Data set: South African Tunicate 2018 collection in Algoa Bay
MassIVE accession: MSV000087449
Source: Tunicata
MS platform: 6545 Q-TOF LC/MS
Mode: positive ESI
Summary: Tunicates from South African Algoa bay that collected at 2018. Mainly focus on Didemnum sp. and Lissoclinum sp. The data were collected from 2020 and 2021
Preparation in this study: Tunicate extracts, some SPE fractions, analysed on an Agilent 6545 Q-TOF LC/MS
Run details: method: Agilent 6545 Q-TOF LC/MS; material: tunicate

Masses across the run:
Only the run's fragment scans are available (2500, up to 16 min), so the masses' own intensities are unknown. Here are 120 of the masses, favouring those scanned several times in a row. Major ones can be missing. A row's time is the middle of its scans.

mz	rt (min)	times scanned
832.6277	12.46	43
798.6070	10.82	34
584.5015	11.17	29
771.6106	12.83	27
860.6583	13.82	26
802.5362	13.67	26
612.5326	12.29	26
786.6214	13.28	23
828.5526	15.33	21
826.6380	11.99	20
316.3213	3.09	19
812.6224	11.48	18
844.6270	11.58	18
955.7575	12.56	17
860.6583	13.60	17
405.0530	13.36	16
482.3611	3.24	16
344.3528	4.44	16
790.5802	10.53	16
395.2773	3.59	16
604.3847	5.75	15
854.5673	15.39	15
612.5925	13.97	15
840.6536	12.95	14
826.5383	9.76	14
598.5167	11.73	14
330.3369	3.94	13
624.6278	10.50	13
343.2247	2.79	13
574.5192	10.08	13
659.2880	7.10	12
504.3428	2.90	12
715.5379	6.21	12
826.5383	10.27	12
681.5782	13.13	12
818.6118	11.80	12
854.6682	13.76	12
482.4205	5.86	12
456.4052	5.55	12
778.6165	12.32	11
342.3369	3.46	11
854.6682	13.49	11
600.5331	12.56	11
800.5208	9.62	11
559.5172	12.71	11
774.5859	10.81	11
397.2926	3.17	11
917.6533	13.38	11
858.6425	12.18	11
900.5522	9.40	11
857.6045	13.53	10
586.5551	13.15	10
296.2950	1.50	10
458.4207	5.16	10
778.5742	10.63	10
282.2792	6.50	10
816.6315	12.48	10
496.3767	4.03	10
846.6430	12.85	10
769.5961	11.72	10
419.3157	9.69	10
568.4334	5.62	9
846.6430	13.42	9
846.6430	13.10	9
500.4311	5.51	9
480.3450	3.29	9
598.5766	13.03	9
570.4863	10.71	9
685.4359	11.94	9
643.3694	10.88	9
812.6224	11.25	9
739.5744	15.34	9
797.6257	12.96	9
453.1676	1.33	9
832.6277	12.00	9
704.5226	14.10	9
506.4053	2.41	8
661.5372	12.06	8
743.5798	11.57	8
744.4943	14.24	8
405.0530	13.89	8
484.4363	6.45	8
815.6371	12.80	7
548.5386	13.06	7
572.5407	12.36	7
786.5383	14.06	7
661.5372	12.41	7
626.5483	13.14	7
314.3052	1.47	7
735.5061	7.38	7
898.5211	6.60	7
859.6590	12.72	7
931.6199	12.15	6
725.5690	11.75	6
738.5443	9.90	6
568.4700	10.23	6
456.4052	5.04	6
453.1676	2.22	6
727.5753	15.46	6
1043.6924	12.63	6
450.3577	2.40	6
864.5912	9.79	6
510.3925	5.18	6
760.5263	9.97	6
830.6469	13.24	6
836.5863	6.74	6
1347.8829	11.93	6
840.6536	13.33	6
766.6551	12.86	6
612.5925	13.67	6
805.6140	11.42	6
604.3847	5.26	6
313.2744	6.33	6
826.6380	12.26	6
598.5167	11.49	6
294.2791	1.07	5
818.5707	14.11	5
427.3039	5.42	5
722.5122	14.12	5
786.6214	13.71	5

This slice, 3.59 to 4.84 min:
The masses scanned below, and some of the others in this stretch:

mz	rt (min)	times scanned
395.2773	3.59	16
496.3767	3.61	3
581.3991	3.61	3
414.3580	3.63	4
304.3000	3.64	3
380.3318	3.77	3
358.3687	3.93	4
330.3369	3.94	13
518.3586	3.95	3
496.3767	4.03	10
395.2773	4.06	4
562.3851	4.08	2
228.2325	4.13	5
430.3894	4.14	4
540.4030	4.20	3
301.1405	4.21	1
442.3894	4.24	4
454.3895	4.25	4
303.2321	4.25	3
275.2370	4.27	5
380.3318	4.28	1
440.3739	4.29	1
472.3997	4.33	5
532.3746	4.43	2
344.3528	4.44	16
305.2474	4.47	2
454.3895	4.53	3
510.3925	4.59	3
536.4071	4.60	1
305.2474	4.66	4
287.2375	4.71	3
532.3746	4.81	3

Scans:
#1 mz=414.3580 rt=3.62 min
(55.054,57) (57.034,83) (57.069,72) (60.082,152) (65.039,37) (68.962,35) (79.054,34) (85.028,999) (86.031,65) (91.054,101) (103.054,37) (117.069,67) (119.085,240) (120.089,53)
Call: The ion is C24H48NO4+. Likely class: Fatty Acyls.
Peak formulas, by exact mass:
- 55.054 = C4H7+
- 57.034 = C3H5O+
- 57.069 = C4H9+
- 60.082 = C3H10N+
- 85.028 = C4H5O2+
- 91.054 = C7H7+
- 117.069 = C9H9+
- 119.085 = C9H11+

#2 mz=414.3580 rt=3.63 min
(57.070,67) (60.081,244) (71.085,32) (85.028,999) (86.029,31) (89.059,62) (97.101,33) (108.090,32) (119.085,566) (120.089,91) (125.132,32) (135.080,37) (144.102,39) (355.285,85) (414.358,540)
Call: acylcarnitine; CAR 17:0; C24H47NO4; [M+H]+. Branching and the place of the chain on the backbone are not determined.
Peak formulas, by exact mass:
- 57.070 = C4H9+
- 60.081 = C3H10N+
- 85.028 = C4H5O2+
- 119.085 = C9H11+
- 355.285 = C21H39O4+
- 414.358 = C24H48NO4+ (precursor)

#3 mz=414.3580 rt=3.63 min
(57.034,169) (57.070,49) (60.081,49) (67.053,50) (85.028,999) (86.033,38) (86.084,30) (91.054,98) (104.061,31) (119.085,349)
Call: The ion is C24H48NO4+.
Peak formulas, by exact mass:
- 57.034 = C3H5O+
- 57.070 = C4H9+
- 60.081 = C3H10N+
- 67.053 = C5H7+
- 85.028 = C4H5O2+
- 91.054 = C7H7+
- 119.085 = C9H11+

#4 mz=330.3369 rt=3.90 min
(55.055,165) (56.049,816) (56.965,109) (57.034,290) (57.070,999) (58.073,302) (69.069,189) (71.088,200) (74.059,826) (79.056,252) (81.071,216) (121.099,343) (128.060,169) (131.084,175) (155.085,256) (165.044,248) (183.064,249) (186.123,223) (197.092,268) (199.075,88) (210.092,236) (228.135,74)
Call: The ion is C20H44NO2+.
Ranked candidates for C20H40O2 [M+NH4]+:
- phytanate, CC(C)CCCC(C)CCCC(C)CCCC(C)CC(=O)O (15%)
- other (85%)
Peak formulas, by exact mass:
- 55.055 = C4H7+
- 56.049 = C3H6N+
- 57.034 = C3H5O+
- 57.070 = C4H9+
- 69.069 = C5H9+
- 74.059 = C3H8NO+

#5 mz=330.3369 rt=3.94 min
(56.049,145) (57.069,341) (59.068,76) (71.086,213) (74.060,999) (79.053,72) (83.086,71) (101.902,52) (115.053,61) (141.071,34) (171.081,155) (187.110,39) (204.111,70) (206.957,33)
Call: The ion is C20H44NO2+.
Ranked candidates for C20H40O2 [M+NH4]+:
- eicosanoate, CCCCCCCCCCCCCCCCCCCC(=O)O (20%)
- phytanate, CC(C)CCCC(C)CCCC(C)CCCC(C)CC(=O)O (3%)
- other (77%)
Peak formulas, by exact mass:
- 56.049 = C3H6N+
- 57.069 = C4H9+
- 71.086 = C5H11+
- 74.060 = C3H8NO+
- 79.053 = C6H7+
- 83.086 = C6H11+

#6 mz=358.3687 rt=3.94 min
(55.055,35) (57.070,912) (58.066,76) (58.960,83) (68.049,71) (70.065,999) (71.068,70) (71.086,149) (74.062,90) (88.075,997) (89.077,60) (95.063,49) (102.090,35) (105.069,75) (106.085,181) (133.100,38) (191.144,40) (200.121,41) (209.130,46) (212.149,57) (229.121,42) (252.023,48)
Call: The ion is C22H48NO2+.
Peak formulas, by exact mass:
- 57.070 = C4H9+
- 71.086 = C5H11+

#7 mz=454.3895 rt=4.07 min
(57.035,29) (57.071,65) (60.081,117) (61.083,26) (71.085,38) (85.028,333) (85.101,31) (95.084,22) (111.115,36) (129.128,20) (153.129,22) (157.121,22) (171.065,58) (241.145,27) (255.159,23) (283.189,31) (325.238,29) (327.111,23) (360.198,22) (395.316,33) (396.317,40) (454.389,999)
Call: acylcarnitine; CAR 20:1; C27H51NO4; [M+H]+. The chain is known only by its carbons and double bonds.
Peak formulas, by exact mass:
- 57.071 = C4H9+
- 60.081 = C3H10N+
- 71.085 = C5H11+
- 85.028 = C4H5O2+
- 85.101 = C6H13+
- 129.128 = C8H17O+
- 171.065 = C8H11O4+
- 241.145 = C13H21O4+
- 255.159 = C14H23O4+
- 283.189 = C16H27O4+
- 325.238 = C19H33O4+
- 395.316 = C24H43O4+
- 454.389 = C27H52NO4+ (precursor)

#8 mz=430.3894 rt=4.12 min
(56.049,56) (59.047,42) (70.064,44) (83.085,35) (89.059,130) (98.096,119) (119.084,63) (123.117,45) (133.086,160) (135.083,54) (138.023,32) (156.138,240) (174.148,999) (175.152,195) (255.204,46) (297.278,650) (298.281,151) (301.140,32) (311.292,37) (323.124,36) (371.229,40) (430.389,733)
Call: Likely formula C25H51NO4 ([M+H]+, ion C25H52NO4+). Likely class: Fatty Acyls.
Ranked candidates for C25H51NO4 [M+H]+:
- CCCCCCCCCCCCCCCC(=O)OC(C)CN(CC(C)O)CC(C)O (in silico) (17%)
- other (83%)
Peak formulas, by exact mass:
- 56.049 = C3H6N+
- 70.064 = C4H8N+
- 98.096 = C6H12N+
- 123.117 = C9H15+
- 156.138 = C9H18NO+
- 174.148 = C9H20NO2+
- 297.278 = C19H37O2+
- 430.389 = C25H52NO4+ (precursor)

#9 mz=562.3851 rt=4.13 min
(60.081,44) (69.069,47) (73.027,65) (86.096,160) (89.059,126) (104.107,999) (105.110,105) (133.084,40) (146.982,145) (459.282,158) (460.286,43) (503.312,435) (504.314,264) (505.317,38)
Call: Likely formula C27H58NO7P ([M+Na]+, ion C27H58NNaO7P+). Likely class: Glycerophospholipids.
Peak formulas, by exact mass:
- 60.081 = C3H10N+
- 86.096 = C5H12N+
- 104.107 = C5H14NO+
- 146.982 = C2H5NaO4P+
- 459.282 = C22H45NaO6P+
- 503.312 = C24H49NaO7P+

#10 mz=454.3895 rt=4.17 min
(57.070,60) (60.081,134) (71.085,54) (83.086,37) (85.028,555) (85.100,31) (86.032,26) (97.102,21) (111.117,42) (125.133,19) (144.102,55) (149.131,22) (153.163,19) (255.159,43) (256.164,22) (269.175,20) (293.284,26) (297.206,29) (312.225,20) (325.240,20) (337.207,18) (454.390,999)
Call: The ion is C27H52NO4+. Likely class: Fatty Acyls.
Peak formulas, by exact mass:
- 57.070 = C4H9+
- 60.081 = C3H10N+
- 71.085 = C5H11+
- 83.086 = C6H11+
- 85.028 = C4H5O2+
- 85.100 = C6H13+
- 111.117 = C8H15+
- 144.102 = C7H14NO2+
- 255.159 = C14H23O4+
- 293.284 = C20H37O+
- 297.206 = C17H29O4+
- 454.390 = C27H52NO4+ (precursor)

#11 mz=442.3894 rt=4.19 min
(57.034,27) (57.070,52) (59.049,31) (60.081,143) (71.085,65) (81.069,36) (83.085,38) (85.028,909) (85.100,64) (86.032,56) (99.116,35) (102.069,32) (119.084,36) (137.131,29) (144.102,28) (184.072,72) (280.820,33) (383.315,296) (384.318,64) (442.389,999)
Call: [M+H]+ of CAR 19:0, C26H51NO4 (rule-based lipid annotation).
Peak formulas, by exact mass:
- 57.070 = C4H9+
- 60.081 = C3H10N+
- 71.085 = C5H11+
- 81.069 = C6H9+
- 83.085 = C6H11+
- 85.028 = C4H5O2+
- 85.100 = C6H13+
- 383.315 = C23H43O4+
- 442.389 = C26H52NO4+ (precursor)

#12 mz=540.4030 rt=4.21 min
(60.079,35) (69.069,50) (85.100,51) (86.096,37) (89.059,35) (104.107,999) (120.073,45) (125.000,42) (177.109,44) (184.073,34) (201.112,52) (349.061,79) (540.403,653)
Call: Tentative composition C27H59NO7P+. Another ion of the same compound would help confirm this.
Peak formulas, by exact mass:
- 69.069 = C5H9+
- 85.100 = C6H13+
- 104.107 = C5H14NO+
- 125.000 = C2H6O4P+
- 201.112 = C10H17O4+
- 540.403 = C27H59NO7P+ (precursor)

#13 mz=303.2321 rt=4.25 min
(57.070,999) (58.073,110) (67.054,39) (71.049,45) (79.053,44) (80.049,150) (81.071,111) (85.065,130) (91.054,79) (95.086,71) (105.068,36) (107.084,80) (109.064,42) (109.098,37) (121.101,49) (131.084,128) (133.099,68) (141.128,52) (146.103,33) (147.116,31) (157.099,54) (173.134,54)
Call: The ion is C20H31O2+.
Peak formulas, by exact mass:
- 57.070 = C4H9+
- 71.049 = C4H7O+
- 79.053 = C6H7+
- 81.071 = C6H9+
- 85.065 = C5H9O+
- 91.054 = C7H7+
- 95.086 = C7H11+
- 109.064 = C7H9O+
- 121.101 = C9H13+
- 141.128 = C9H17O+

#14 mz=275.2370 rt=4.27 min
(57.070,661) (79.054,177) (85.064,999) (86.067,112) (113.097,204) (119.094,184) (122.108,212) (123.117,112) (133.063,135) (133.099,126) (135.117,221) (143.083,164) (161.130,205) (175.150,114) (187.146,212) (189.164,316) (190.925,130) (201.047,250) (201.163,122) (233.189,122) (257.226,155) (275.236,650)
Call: The ion is C19H31O+.
Peak formulas, by exact mass:
- 57.070 = C4H9+
- 79.054 = C6H7+
- 85.064 = C5H9O+
- 123.117 = C9H15+
- 135.117 = C10H15+
- 189.164 = C14H21+
- 201.163 = C15H21+
- 233.189 = C16H25O+
- 257.226 = C19H29+
- 275.236 = C19H31O+ (precursor)

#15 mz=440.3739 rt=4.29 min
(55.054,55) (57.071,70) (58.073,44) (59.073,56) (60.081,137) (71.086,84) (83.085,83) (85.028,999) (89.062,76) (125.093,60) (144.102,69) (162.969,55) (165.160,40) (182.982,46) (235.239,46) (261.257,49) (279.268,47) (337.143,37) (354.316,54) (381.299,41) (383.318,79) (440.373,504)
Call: Fragments are those of a acylcarnitine. Mass fits CAR 19:1, C26H49NO4, as [M+H]+. Double-bond position and branching are not determined.
Peak formulas, by exact mass:
- 55.054 = C4H7+
- 60.081 = C3H10N+
- 71.086 = C5H11+
- 83.085 = C6H11+
- 85.028 = C4H5O2+
- 144.102 = C7H14NO2+
- 261.257 = C19H33+
- 279.268 = C19H35O+
- 354.316 = C25H40N+
- 381.299 = C23H41O4+
- 440.373 = C26H50NO4+ (precursor)

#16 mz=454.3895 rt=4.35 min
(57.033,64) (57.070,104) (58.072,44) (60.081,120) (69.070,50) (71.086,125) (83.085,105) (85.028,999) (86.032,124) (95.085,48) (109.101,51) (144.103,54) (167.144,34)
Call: The ion is C27H52NO4+. Likely class: Fatty Acyls.
Peak formulas, by exact mass:
- 57.033 = C3H5O+
- 57.070 = C4H9+
- 60.081 = C3H10N+
- 69.070 = C5H9+
- 71.086 = C5H11+
- 83.085 = C6H11+
- 85.028 = C4H5O2+
- 95.085 = C7H11+
- 109.101 = C8H13+

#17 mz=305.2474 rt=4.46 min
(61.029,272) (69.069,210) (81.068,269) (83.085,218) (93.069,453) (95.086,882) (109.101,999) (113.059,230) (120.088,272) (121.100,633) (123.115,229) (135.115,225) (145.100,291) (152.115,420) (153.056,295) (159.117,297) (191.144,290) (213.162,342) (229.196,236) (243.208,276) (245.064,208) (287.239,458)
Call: The ion is C20H33O2+.

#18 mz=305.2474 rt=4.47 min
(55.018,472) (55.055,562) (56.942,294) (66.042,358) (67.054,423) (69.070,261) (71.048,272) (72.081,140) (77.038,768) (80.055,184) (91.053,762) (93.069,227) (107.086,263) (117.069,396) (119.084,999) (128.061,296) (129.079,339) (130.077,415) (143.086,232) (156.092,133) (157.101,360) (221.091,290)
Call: Likely formula C20H32O2 ([M+H]+, ion C20H33O2+).

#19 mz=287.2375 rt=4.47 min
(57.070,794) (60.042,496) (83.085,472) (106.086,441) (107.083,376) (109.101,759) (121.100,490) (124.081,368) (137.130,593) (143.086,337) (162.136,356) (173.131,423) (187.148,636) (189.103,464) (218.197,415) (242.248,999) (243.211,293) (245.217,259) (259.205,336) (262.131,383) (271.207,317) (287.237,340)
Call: The ion is C20H31O+. Some main peaks are unassigned, so the spectrum may be mixed.

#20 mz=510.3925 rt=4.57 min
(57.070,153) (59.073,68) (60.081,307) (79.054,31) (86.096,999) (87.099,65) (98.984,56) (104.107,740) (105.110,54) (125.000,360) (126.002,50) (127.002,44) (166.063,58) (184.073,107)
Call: Likely formula C26H56NO6P ([M+H]+, ion C26H57NO6P+). Likely class: Glycerophospholipids.
Peak formulas, by exact mass:
- 57.070 = C4H9+
- 60.081 = C3H10N+
- 86.096 = C5H12N+
- 98.984 = H4O4P+
- 104.107 = C5H14NO+
- 125.000 = C2H6O4P+
- 166.063 = C5H13NO3P+

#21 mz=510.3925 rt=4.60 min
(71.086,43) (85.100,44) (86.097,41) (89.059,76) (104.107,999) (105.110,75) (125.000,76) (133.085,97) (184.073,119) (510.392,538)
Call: Likely formula C26H56NO6P ([M+H]+, ion C26H57NO6P+). Likely class: Glycerophospholipids.
Peak formulas, by exact mass:
- 71.086 = C5H11+
- 86.097 = C5H12N+
- 104.107 = C5H14NO+
- 125.000 = C2H6O4P+
- 510.392 = C26H57NO6P+ (precursor)

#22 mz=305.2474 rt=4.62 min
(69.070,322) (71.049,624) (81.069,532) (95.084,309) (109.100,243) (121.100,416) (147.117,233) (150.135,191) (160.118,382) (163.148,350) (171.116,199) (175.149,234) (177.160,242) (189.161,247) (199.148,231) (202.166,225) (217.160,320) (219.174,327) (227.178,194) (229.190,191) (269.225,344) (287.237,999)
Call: The ion is C20H33O2+.

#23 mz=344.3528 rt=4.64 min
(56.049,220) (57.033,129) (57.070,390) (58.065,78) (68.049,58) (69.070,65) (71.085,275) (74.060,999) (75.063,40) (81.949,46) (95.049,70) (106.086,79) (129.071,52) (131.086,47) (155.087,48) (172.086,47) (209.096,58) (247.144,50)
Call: Likely formula C21H45NO2 ([M+H]+, ion C21H46NO2+).
Peak formulas, by exact mass:
- 56.049 = C3H6N+
- 57.033 = C3H5O+
- 57.070 = C4H9+
- 58.065 = C3H8N+
- 68.049 = C4H6N+
- 69.070 = C5H9+
- 71.085 = C5H11+
- 74.060 = C3H8NO+
- 106.086 = C4H12NO2+

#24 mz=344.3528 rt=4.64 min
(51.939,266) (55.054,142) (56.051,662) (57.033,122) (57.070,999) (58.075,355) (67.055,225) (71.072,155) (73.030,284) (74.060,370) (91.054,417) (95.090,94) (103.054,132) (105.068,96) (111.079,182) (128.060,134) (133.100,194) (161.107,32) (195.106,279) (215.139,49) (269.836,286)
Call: Tentative composition C21H46NO2+. A better scan would help confirm this.

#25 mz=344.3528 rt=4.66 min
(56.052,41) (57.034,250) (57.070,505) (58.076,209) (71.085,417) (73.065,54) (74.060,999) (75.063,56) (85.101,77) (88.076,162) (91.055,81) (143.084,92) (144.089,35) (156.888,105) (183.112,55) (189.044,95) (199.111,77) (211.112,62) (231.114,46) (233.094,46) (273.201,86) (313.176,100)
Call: Tentative composition C21H46NO2+.
Peak formulas, by exact mass:
- 57.034 = C3H5O+
- 57.070 = C4H9+
- 71.085 = C5H11+
- 73.065 = C4H9O+
- 74.060 = C3H8NO+
- 85.101 = C6H13+
- 88.076 = C4H10NO+

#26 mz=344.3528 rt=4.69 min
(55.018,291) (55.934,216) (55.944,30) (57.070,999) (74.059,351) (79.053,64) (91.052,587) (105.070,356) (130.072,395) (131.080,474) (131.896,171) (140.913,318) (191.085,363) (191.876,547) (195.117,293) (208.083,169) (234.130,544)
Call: The ion is C21H46NO2+. A better scan would help confirm this. Some main peaks are unassigned, so the spectrum may be mixed.

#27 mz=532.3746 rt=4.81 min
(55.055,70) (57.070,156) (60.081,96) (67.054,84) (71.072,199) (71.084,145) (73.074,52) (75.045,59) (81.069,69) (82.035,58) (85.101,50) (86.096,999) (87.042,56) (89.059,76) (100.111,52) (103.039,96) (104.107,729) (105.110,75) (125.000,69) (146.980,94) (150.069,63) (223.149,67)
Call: Probably LPC O-18:0, C26H56NO6P, as [M+Na]+.
Peak formulas, by exact mass:
- 55.055 = C4H7+
- 57.070 = C4H9+
- 60.081 = C3H10N+
- 67.054 = C5H7+
- 85.101 = C6H13+
- 86.096 = C5H12N+
- 103.039 = C4H7O3+
- 104.107 = C5H14NO+
- 223.149 = C17H19+

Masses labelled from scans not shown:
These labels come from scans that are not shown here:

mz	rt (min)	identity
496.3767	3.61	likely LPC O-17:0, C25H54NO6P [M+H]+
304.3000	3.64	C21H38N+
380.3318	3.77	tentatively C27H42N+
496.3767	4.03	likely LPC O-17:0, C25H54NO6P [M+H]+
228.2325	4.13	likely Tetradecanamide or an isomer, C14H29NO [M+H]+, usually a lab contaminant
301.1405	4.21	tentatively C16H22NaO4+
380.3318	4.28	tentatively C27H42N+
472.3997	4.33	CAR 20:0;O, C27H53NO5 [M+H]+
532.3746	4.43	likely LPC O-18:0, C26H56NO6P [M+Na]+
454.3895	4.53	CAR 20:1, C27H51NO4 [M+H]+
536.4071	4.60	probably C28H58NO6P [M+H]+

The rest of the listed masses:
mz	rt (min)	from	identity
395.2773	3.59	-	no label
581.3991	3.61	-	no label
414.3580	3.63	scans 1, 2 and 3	CAR 17:0, C24H47NO4 [M+H]+
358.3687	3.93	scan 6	C22H48NO2+
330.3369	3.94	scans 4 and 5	C20H44NO2+
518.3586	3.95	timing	probably [M+Na]+ of the molecule that gives 496.3767 (likely LPC O-17:0)
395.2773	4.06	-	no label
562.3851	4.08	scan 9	probably C27H58NO7P [M+Na]+
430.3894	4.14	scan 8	probably C25H51NO4 [M+H]+
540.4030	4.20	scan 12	tentatively C27H59NO7P+
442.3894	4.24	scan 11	CAR 19:0, C26H51NO4 [M+H]+
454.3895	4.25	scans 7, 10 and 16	CAR 20:1, C27H51NO4 [M+H]+
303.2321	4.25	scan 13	C20H31O2+
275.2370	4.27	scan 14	C19H31O+
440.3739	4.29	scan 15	CAR 19:1, C26H49NO4 [M+H]+
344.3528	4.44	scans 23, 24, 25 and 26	probably C21H45NO2 [M+H]+
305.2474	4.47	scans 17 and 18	probably C20H32O2 [M+H]+
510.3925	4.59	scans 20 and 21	probably C26H56NO6P [M+H]+
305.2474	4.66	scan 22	probably C20H33O2+
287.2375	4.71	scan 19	probably C20H31O+ (the spectrum may be mixed)
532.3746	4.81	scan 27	likely LPC O-18:0, C26H56NO6P [M+Na]+

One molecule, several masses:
- At 4.03 min, 2 masses probably come from one molecule, likely LPC O-17:0 (C25H54NO6P): 496.3767 [M+H]+ and 518.3586 [M+Na]+.